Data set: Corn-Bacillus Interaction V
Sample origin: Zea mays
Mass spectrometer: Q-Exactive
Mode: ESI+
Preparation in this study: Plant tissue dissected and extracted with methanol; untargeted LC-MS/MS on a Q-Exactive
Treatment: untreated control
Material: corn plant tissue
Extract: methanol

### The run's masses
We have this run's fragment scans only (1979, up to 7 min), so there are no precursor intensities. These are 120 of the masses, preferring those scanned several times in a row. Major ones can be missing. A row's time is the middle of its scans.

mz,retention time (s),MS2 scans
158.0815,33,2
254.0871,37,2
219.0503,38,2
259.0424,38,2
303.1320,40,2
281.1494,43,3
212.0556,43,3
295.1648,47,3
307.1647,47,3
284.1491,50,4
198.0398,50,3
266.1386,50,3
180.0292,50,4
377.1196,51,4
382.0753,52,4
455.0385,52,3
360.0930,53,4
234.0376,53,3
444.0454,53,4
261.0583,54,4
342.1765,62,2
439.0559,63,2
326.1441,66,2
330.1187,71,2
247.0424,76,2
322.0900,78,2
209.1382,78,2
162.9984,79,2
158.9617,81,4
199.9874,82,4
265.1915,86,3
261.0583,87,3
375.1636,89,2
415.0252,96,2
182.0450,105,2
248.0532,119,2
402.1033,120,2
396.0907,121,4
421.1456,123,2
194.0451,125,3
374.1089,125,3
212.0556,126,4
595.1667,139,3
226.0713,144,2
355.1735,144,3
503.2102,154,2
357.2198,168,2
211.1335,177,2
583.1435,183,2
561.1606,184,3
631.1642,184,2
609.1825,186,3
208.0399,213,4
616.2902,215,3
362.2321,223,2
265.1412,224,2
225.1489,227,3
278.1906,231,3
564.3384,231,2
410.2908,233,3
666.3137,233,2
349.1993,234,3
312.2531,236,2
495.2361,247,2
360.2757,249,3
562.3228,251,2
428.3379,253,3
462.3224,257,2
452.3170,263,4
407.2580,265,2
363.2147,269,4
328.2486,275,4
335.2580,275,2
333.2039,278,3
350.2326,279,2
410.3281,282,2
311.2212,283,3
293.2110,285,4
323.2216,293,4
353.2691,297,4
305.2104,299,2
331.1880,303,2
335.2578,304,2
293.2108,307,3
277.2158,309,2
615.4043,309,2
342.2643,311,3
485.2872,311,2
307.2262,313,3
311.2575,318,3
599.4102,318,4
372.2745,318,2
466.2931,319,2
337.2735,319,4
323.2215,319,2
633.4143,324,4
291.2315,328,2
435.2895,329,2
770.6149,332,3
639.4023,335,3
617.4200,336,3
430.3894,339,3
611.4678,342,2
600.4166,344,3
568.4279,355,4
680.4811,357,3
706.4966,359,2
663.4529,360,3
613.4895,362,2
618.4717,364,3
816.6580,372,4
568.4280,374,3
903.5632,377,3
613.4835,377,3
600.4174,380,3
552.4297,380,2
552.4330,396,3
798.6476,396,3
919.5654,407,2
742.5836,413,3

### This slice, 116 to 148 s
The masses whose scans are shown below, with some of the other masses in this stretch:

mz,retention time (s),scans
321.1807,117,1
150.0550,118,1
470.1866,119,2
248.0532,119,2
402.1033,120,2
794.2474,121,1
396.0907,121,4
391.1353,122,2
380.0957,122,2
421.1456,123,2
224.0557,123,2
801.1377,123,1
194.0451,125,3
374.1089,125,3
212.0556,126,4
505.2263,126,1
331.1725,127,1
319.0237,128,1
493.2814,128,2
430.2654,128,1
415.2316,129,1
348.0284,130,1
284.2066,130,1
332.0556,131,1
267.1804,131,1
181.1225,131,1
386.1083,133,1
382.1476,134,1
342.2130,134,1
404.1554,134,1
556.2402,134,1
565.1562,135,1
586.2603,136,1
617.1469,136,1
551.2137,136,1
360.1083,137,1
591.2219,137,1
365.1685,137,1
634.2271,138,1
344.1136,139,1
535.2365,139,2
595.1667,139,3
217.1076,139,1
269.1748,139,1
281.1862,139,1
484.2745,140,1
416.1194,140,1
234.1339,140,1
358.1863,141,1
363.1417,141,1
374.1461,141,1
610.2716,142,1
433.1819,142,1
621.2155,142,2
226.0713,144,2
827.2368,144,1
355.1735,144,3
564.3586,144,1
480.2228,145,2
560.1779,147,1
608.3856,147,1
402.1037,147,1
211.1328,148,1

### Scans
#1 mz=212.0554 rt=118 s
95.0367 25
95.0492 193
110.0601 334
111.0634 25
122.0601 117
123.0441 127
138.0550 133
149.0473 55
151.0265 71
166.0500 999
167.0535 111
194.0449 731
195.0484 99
The ion is C9H10NO5+. Estimated probability 1.00.
Peaks:
m/z 194.0449 C9H8NO4+ (loss of H2O)
m/z 166.0500 C8H8NO3+ (loss of CH2O2)
m/z 138.0550 C7H8NO2+ (loss of C2H2O3)
m/z 123.0441 C7H7O2+ (loss of C2H3NO3)
m/z 122.0601 C7H8NO+ (loss of C2H2O4)
m/z 110.0601 C6H8NO+ (loss of C3H2O4)
m/z 95.0492 C6H7O+ (loss of C3H3NO4)

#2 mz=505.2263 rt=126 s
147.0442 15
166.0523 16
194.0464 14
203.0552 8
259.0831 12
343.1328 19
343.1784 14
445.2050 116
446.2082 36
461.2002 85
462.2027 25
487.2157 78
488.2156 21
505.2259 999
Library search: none. No formula scored well. Losses from the precursor: H2O to 487.2157, C2H4O2 to 445.2050.

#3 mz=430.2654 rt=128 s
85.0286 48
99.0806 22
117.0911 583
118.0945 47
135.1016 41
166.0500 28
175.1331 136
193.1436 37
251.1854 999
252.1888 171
Ion C18H40NO10+, likely [M+NH4]+ of C18H36O10; structure open. Estimated probability 0.98.
Peaks:
m/z 251.1854 C12H27O5+ (loss of C6H13NO5)
m/z 175.1331 C9H19O3+
m/z 135.1016 C6H15O3+
m/z 117.0911 C6H13O2+
m/z 85.0286 C4H5O2+

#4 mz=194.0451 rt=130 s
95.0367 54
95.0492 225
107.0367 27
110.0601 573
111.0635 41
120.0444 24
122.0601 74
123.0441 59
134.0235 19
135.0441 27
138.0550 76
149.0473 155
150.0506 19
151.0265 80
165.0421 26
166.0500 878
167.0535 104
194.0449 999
The ion is C9H8NO4+. Estimated probability 1.00.
Peaks:
m/z 194.0449 precursor
m/z 166.0500 C8H8NO3+ (loss of CO)
m/z 149.0473 C8H7NO2+•
m/z 138.0550 C7H8NO2+ (loss of C2O2)
m/z 123.0441 C7H7O2+ (loss of C2HNO2)
m/z 122.0601 C7H8NO+ (loss of C2O3)
m/z 110.0601 C6H8NO+ (loss of C3O3)
m/z 95.0492 C6H7O+ (loss of C3HNO3)

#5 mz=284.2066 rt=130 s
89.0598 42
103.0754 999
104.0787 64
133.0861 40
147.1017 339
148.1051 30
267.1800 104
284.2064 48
Ion C12H30NO6+, likely [M+NH4]+ of C12H26O6; structure open. Estimated probability 0.99.
Peaks:
m/z 284.2064 precursor
m/z 267.1800 C12H27O6+ (loss of NH3)
m/z 147.1017 C7H15O3+
m/z 133.0861 C6H13O3+
m/z 103.0754 C5H11O2+
m/z 89.0598 C4H9O2+

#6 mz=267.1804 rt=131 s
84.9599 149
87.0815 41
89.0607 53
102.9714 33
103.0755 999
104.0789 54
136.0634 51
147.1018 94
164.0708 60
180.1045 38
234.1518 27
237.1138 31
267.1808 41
Comes out with scan 5, and the two masses fit one molecule, C12H26O6, as [M+NH4]+ there and [M+H]+ here. Tentatively 2,5,8,11,14,17-Hexaoxaoctadecane, COCCOCCOCCOCCOCCOC (C12H26O6, [M+H]+). Estimated probability 0.60.
Peaks:
m/z 267.1808 precursor
m/z 147.1018 C7H15O3+ (loss of C5H12O3)
m/z 103.0755 C5H11O2+ (loss of C7H16O4)
m/z 89.0607 C4H9O2+ (loss of C8H18O4)
m/z 87.0815 C5H11O+ (loss of C7H16O5)
Ranked candidates for C12H26O6 [M+H]+:
2,5,8,11,14,17-Hexaoxaoctadecane, COCCOCCOCCOCCOCCOC (0.60)
none of these (0.40)

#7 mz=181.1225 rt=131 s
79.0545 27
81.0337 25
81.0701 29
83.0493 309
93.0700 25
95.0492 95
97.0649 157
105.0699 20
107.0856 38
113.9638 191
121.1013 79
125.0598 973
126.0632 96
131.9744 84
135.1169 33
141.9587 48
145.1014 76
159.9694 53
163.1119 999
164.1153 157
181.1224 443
Ion C11H17O2+, likely [M+H]+ of C11H16O2; structure open. Estimated probability 0.94.
Peaks:
m/z 181.1224 precursor
m/z 163.1119 C11H15O+ (loss of H2O)
m/z 145.1014 C11H13+ (loss of 2 H2O)
m/z 125.0598 C7H9O2+ (loss of C4H8)
m/z 97.0649 C6H9O+ (loss of C5H8O)
m/z 95.0492 C6H7O+ (loss of C5H10O)
m/z 83.0493 C5H7O+ (loss of C6H10O)
Ranked candidates for C11H16O2 [M+H]+:
3-methyl-1-(7-oxabicyclo[2.2.1]heptan-2-yl)but-2-en-1-one, CC(C)=CC(=O)C1CC2CCC1O2 (0.08)
2,2-dimethyl-5,6,7,8-tetrahydro-3H-chromen-4-one, CC1(C)CC(=O)C2=C(CCCC2)O1 (0.06)
CC(C)=CC(=O)CC1CCCC1=O (in silico) (0.03)
none of these (0.83)

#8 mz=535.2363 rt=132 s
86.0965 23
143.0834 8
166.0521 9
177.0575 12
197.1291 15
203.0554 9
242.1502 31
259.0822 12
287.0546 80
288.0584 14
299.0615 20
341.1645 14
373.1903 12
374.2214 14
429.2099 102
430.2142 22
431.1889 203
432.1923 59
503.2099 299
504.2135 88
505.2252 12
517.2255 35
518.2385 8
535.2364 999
Ion C22H40NaO13+, likely [M+Na]+ of C22H40O13; structure open. Another ion of the same compound would help confirm this. Estimated probability 0.78.
Peaks:
m/z 535.2364 precursor
m/z 517.2255 C22H38NaO12+ (loss of H2O)
m/z 503.2099 C21H36NaO12+ (loss of CH4O)
m/z 299.0615 C9H15O11+
m/z 259.0822 C11H15O7+

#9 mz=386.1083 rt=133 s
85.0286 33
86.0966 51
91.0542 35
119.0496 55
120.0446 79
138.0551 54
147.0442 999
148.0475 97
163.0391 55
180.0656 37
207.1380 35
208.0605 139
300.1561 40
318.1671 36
The ion is C16H20NO10+. Estimated probability 0.99.
Peaks:
m/z 208.0605 C10H10NO4+ (loss of C6H10O6)
m/z 163.0391 C9H7O3+
m/z 147.0442 C9H7O2+
m/z 119.0496 C8H7O+
Ranked candidates:
COC(=O)C(O)(CC(=O)O)C(OC(=O)C=Cc1ccc(O)cc1)C(=O)O as [M+NH4]+ (0.18)
Nc1ccccc1C(=O)OC1OC(COC(=O)CC(=O)O)C(O)C(O)C1O as [M+H]+ (in silico) (0.13)
none of these (0.69)

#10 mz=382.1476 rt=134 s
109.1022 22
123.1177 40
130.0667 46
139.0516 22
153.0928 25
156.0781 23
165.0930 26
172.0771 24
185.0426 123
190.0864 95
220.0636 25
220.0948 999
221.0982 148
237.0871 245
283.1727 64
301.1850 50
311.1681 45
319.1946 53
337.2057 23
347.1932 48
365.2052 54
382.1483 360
Ion C16H25NNaO8+, likely [M+Na]+ of C16H25NO8; structure open. Estimated probability 0.76.
Peaks:
m/z 382.1483 precursor
m/z 220.0948 C10H15NNaO3+ (loss of C6H10O5)
m/z 190.0864 C11H12NO2+
m/z 185.0426 C6H10NaO5+ (loss of C10H15NO3)

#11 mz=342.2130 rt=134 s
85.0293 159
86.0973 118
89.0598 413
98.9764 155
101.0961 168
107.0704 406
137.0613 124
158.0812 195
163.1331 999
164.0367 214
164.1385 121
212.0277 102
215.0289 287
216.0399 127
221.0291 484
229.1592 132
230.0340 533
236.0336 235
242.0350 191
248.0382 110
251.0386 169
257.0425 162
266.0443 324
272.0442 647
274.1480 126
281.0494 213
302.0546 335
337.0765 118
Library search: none. No formula scored well. Small ions: 163.1331 C8H19O3+, 107.0704 C4H11O3+, 89.0598 C4H9O2+, 86.0973 C5H12N+, 85.0293 C4H5O2+.

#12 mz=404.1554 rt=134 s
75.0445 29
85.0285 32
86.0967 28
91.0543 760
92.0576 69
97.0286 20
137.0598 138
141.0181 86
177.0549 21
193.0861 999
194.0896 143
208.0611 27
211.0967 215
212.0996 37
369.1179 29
Ion C17H26NO10+, likely [M+NH4]+ of C17H22O10; structure open. Estimated probability 0.99.
Peaks:
m/z 211.0967 C11H15O4+ (loss of C6H11NO6)
m/z 193.0861 C11H13O3+
m/z 141.0181 C6H5O4+
m/z 137.0598 C8H9O2+
m/z 91.0543 C7H7+
Ranked candidates for C17H22O10 [M+NH4]+:
O=C(Cc1ccccc1)OCC(CO)OC1OC(C(=O)O)C(O)C(O)C1O (in silico) (0.07)
O=C(Cc1ccccc1)OCC(O)COC1OC(C(=O)O)C(O)C(O)C1O (in silico) (0.04)
none of these (0.89)

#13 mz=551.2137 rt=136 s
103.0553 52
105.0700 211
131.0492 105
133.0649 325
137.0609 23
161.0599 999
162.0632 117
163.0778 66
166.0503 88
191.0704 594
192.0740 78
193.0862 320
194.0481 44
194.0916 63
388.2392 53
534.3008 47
Appears at about the same time as scan 8, and together they fit one molecule, C22H40O13, as [M+Na]+ there and [M+K]+ here. Without that clue: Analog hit: a known compound | COc1ccc(C(OC2OC(CO)C(O)C(O)C2O)C(CO)Oc2ccc(C=CCO)cc2OC)cc1O | [M+H-H2O]+ | delta +30.0106 | +CH2O. 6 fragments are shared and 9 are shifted. Ion formula C27H35O12+. Treat the relationship as a lead only.
Peaks:
m/z 193.0862 C11H13O3+
m/z 191.0704 C11H11O3+
m/z 161.0599 C10H9O2+
m/z 133.0649 C9H9O+
m/z 131.0492 C9H7O+
m/z 105.0700 C8H9+
m/z 103.0553 C8H7+

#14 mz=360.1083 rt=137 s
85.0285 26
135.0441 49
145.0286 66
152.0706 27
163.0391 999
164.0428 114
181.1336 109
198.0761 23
The ion is C18H18NO7+. Estimated probability 1.00. Likely class: Carboxylic acids and derivatives.
Peaks:
m/z 163.0391 C9H7O3+ (loss of C9H11NO4)
m/z 145.0286 C9H5O2+
m/z 135.0441 C8H7O2+

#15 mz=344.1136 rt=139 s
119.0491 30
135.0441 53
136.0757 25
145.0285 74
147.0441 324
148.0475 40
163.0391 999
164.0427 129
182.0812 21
The ion is C18H18NO6+. Estimated probability 1.00.
Peaks:
m/z 163.0391 C9H7O3+ (loss of C9H11NO3)
m/z 147.0441 C9H7O2+ (loss of C9H11NO4)
m/z 145.0285 C9H5O2+ (loss of C9H13NO4)
m/z 135.0441 C8H7O2+

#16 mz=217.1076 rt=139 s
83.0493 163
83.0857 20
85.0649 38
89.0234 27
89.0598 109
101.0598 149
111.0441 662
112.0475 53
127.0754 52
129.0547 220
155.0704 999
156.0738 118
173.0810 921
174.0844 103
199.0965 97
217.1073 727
The ion is C10H17O5+. Estimated probability 0.99.
Peaks:
m/z 217.1073 precursor
m/z 199.0965 C10H15O4+ (loss of H2O)
m/z 173.0810 C8H13O4+ (loss of C2H4O)
m/z 155.0704 C8H11O3+ (loss of C2H6O2)
m/z 129.0547 C6H9O3+ (loss of C4H8O2)
m/z 127.0754 C7H11O2+ (loss of C3H6O3)
m/z 111.0441 C6H7O2+ (loss of C4H10O3)
m/z 101.0598 C5H9O2+ (loss of C5H8O3)
m/z 89.0598 C4H9O2+ (loss of C6H8O3)
m/z 83.0493 C5H7O+ (loss of C5H10O4)

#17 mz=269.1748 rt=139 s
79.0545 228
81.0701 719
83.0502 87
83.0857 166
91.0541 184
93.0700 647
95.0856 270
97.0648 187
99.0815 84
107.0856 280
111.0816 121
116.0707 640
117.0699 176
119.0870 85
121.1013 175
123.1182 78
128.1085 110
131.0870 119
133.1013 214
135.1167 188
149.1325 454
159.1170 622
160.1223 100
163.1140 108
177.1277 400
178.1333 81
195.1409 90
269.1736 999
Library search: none. No formula scored well. Small ions: 149.1325 C11H17+, 135.1167 C10H15+, 133.1013 C10H13+, 107.0856 C8H11+, 99.0815 C6H11O+, 95.0856 C7H11+, 93.0700 C7H9+, 91.0541 C7H7+, 83.0857 C6H11+, 83.0502 C5H7O+, 81.0701 C6H9+, 79.0545 C6H7+.

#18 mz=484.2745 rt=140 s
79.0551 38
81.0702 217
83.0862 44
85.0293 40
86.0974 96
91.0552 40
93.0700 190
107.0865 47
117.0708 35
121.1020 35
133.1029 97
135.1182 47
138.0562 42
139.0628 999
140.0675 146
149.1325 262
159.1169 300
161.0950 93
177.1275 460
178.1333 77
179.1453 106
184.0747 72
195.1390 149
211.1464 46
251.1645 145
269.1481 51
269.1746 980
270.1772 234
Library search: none. No formula scored well. Small ions: 159.1169 C12H15+, 149.1325 C11H17+, 93.0700 C7H9+, 86.0974 C5H12N+, 81.0702 C6H9+.

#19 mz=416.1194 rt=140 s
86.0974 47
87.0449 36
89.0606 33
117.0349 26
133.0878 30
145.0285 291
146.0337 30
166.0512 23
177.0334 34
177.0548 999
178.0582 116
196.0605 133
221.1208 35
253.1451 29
The ion is C17H22NO11+. Estimated probability 0.96.
Peaks:
m/z 196.0605 C9H10NO4+
m/z 177.0548 C10H9O3+
m/z 145.0285 C9H5O2+

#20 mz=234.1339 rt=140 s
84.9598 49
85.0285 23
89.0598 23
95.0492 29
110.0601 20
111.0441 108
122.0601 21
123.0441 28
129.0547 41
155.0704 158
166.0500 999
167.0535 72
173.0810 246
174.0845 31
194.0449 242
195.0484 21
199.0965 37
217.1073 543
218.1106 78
The ion is C10H20NO5+. Much of the strong signal is not assigned to this ion.

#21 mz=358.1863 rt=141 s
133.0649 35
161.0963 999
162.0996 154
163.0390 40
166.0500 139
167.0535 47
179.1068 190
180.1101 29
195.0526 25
Ion C17H28NO7+, likely [M+NH4]+ of C17H24O7; structure open. Estimated probability 0.94.
Peaks:
m/z 179.1068 C11H15O2+ (loss of C6H13NO5)
m/z 166.0500 C8H8NO3+ (loss of C9H20O4)
m/z 161.0963 C11H13O+ (loss of C6H15NO6)

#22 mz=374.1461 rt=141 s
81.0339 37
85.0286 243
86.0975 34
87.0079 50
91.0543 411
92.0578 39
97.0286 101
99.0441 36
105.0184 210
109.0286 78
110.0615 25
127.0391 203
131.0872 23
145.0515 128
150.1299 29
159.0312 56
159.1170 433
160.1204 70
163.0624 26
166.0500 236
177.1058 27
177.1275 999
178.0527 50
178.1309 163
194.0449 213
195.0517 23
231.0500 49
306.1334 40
The ion is C16H24NO9+. Estimated probability 1.00.
Peaks:
m/z 231.0500 C9H11O7+ (loss of C7H13NO2)
m/z 194.0449 C9H8NO4+ (loss of C7H16O5)
m/z 177.1275 C12H17O+ (loss of C4H7NO8)
m/z 166.0500 C8H8NO3+
m/z 159.1170 C12H15+
m/z 127.0391 C6H7O3+
m/z 109.0286 C6H5O2+
m/z 105.0184 C3H5O4+
m/z 97.0286 C5H5O2+
m/z 91.0543 C7H7+
m/z 87.0079 C3H3O3+
m/z 85.0286 C4H5O2+

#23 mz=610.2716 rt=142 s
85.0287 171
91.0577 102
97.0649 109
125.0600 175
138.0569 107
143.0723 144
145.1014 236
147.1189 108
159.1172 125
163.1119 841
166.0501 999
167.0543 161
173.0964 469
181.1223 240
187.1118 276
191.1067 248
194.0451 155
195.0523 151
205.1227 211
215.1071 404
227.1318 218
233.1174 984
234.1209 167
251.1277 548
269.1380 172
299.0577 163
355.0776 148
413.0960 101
The ion is C26H44NO15+. Estimated probability 1.00.
Peaks:
m/z 269.1380 C14H21O5+
m/z 251.1277 C14H19O4+
m/z 233.1174 C14H17O3+
m/z 227.1318 C15H17NO+•
m/z 215.1071 C14H15O2+
m/z 205.1227 C13H17O2+
m/z 195.0523 C9H9NO4+•
m/z 194.0451 C9H8NO4+
m/z 191.1067 C12H15O2+
m/z 187.1118 C13H15O+
m/z 181.1223 C11H17O2+
m/z 173.0964 C12H13O+
m/z 166.0501 C8H8NO3+
m/z 163.1119 C11H15O+
m/z 159.1172 C12H15+
m/z 145.1014 C11H13+
m/z 125.0600 C7H9O2+
m/z 97.0649 C6H9O+
m/z 85.0287 C4H5O2+

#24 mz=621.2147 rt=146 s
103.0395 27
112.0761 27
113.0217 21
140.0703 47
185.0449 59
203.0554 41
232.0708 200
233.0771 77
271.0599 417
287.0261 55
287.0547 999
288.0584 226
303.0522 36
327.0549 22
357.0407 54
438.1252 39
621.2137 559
[M+Na]+ of C28H38O14; a weak lead is COc1cc(C(O)C(COC2OC(CO)C(O)C(O)C2O)Oc2c(OC)cc(C=CCO)cc2OC)cc(OC)c1O or something close to it. Estimated probability 0.52.
Peaks:
m/z 621.2137 precursor
m/z 287.0547 C15H11O6+
m/z 287.0261 C7H11O12+
m/z 271.0599 C15H11O5+
m/z 232.0708 C11H13NaO4+•
m/z 203.0554 C8H11O6+
m/z 185.0449 C8H9O5+
Ranked candidates for C28H38O14 [M+Na]+:
COc1cc(C(O)C(COC2OC(CO)C(O)C(O)C2O)Oc2c(OC)cc(C=CCO)cc2OC)cc(OC)c1O (0.17)
COc1cc(C(OC2OC(CO)C(O)C(O)C2O)C(CO)Oc2c(OC)cc(C=CCO)cc2OC)cc(OC)c1O (0.05)
COc1cc(C(O)C(COC2C(O)OC(CO)C(O)C2O)Oc2c(OC)cc(C=CCO)cc2OC)cc(OC)c1O (0.04)
none of these (0.74)

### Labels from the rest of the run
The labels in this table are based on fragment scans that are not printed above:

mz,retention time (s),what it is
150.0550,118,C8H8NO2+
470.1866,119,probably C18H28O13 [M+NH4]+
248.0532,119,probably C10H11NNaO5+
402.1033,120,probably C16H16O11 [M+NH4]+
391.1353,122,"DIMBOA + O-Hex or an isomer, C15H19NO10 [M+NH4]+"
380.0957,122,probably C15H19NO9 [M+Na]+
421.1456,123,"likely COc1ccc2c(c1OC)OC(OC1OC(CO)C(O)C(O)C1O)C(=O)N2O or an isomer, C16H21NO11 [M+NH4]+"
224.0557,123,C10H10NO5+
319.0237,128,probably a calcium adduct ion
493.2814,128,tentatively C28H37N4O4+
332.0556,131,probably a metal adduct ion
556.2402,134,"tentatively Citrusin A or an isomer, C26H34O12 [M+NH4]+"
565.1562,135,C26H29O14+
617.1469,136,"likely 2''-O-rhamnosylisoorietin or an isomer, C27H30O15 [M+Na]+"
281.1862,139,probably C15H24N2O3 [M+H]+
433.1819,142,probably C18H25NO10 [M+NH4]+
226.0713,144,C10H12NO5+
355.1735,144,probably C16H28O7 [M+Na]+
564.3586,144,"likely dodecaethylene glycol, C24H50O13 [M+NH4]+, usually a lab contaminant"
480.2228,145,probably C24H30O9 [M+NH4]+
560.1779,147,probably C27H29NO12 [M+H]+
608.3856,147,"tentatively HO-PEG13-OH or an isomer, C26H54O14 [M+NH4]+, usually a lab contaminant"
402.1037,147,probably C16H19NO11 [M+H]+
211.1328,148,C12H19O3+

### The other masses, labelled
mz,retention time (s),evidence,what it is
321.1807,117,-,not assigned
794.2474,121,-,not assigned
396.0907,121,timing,probably [M+Na]+ of the molecule that gives 391.1353 (DIMBOA + O-Hex or an isomer)
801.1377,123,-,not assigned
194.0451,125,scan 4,C9H8NO4+
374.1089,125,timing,probably [M+H]+ of the molecule that gives 391.1353 (DIMBOA + O-Hex or an isomer)
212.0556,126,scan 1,C9H10NO5+
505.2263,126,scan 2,not assigned
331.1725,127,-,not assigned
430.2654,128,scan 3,probably C18H36O10 [M+NH4]+
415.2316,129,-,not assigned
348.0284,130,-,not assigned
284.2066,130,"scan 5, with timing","probably [M+NH4]+ of the molecule that gives 267.1804 (tentatively 2,5,8,11,14,17-Hexaoxaoctadecane), usually a lab contaminant"
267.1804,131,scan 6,"tentatively 2,5,8,11,14,17-Hexaoxaoctadecane, C12H26O6 [M+H]+, usually a lab contaminant"
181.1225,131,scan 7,probably C11H16O2 [M+H]+
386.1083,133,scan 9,C16H20NO10+
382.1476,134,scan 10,probably C16H25NO8 [M+Na]+
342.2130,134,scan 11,not assigned
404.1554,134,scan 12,probably C17H22O10 [M+NH4]+
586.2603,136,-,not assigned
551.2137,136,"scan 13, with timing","C27H35O12+, though it may just be [M+K]+ of the molecule that gives 535.2365 (C22H40O13)"
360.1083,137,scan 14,C18H18NO7+
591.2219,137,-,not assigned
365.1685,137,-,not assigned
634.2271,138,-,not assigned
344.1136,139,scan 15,C18H18NO6+
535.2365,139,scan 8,probably C22H40O13 [M+Na]+
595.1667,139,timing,probably [M+H]+ of the molecule that gives 617.1469 (likely 2''-O-rhamnosylisoorietin or an isomer)
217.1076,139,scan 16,C10H17O5+
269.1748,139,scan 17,not assigned
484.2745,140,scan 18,not assigned
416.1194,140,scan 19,C17H22NO11+
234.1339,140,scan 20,probably C10H20NO5+ (the spectrum may be mixed)
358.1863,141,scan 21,probably C17H24O7 [M+NH4]+
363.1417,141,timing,probably [M+Na]+ of the molecule that gives 358.1863 (C17H24O7)
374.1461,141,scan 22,C16H24NO9+
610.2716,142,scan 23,C26H44NO15+
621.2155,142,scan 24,"tentatively COc1cc(C(O)C(COC2OC(CO)C(O)C(O)C2O)Oc2c(OC)cc(C=CCO)cc2OC)cc(OC)c1O or an isomer, C28H38O14 [M+Na]+"
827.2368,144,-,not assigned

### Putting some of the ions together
- At 122 s, 3 masses probably come from one molecule, DIMBOA + O-Hex or an isomer (C15H19NO10): 391.1353 [M+NH4]+, 374.1089 [M+H]+ and 396.0907 [M+Na]+.
- At 131 s, 2 masses probably come from one molecule, tentatively 2,5,8,11,14,17-Hexaoxaoctadecane (C12H26O6), usually a lab contaminant: 267.1804 [M+H]+ and 284.2066 [M+NH4]+.
- At 136 s, 2 masses probably come from one molecule, likely 2''-O-rhamnosylisoorietin or an isomer (C27H30O15): 617.1469 [M+Na]+ and 595.1667 [M+H]+.
- At 141 s, 2 masses probably come from one molecule, C17H24O7: 358.1863 [M+NH4]+ and 363.1417 [M+Na]+.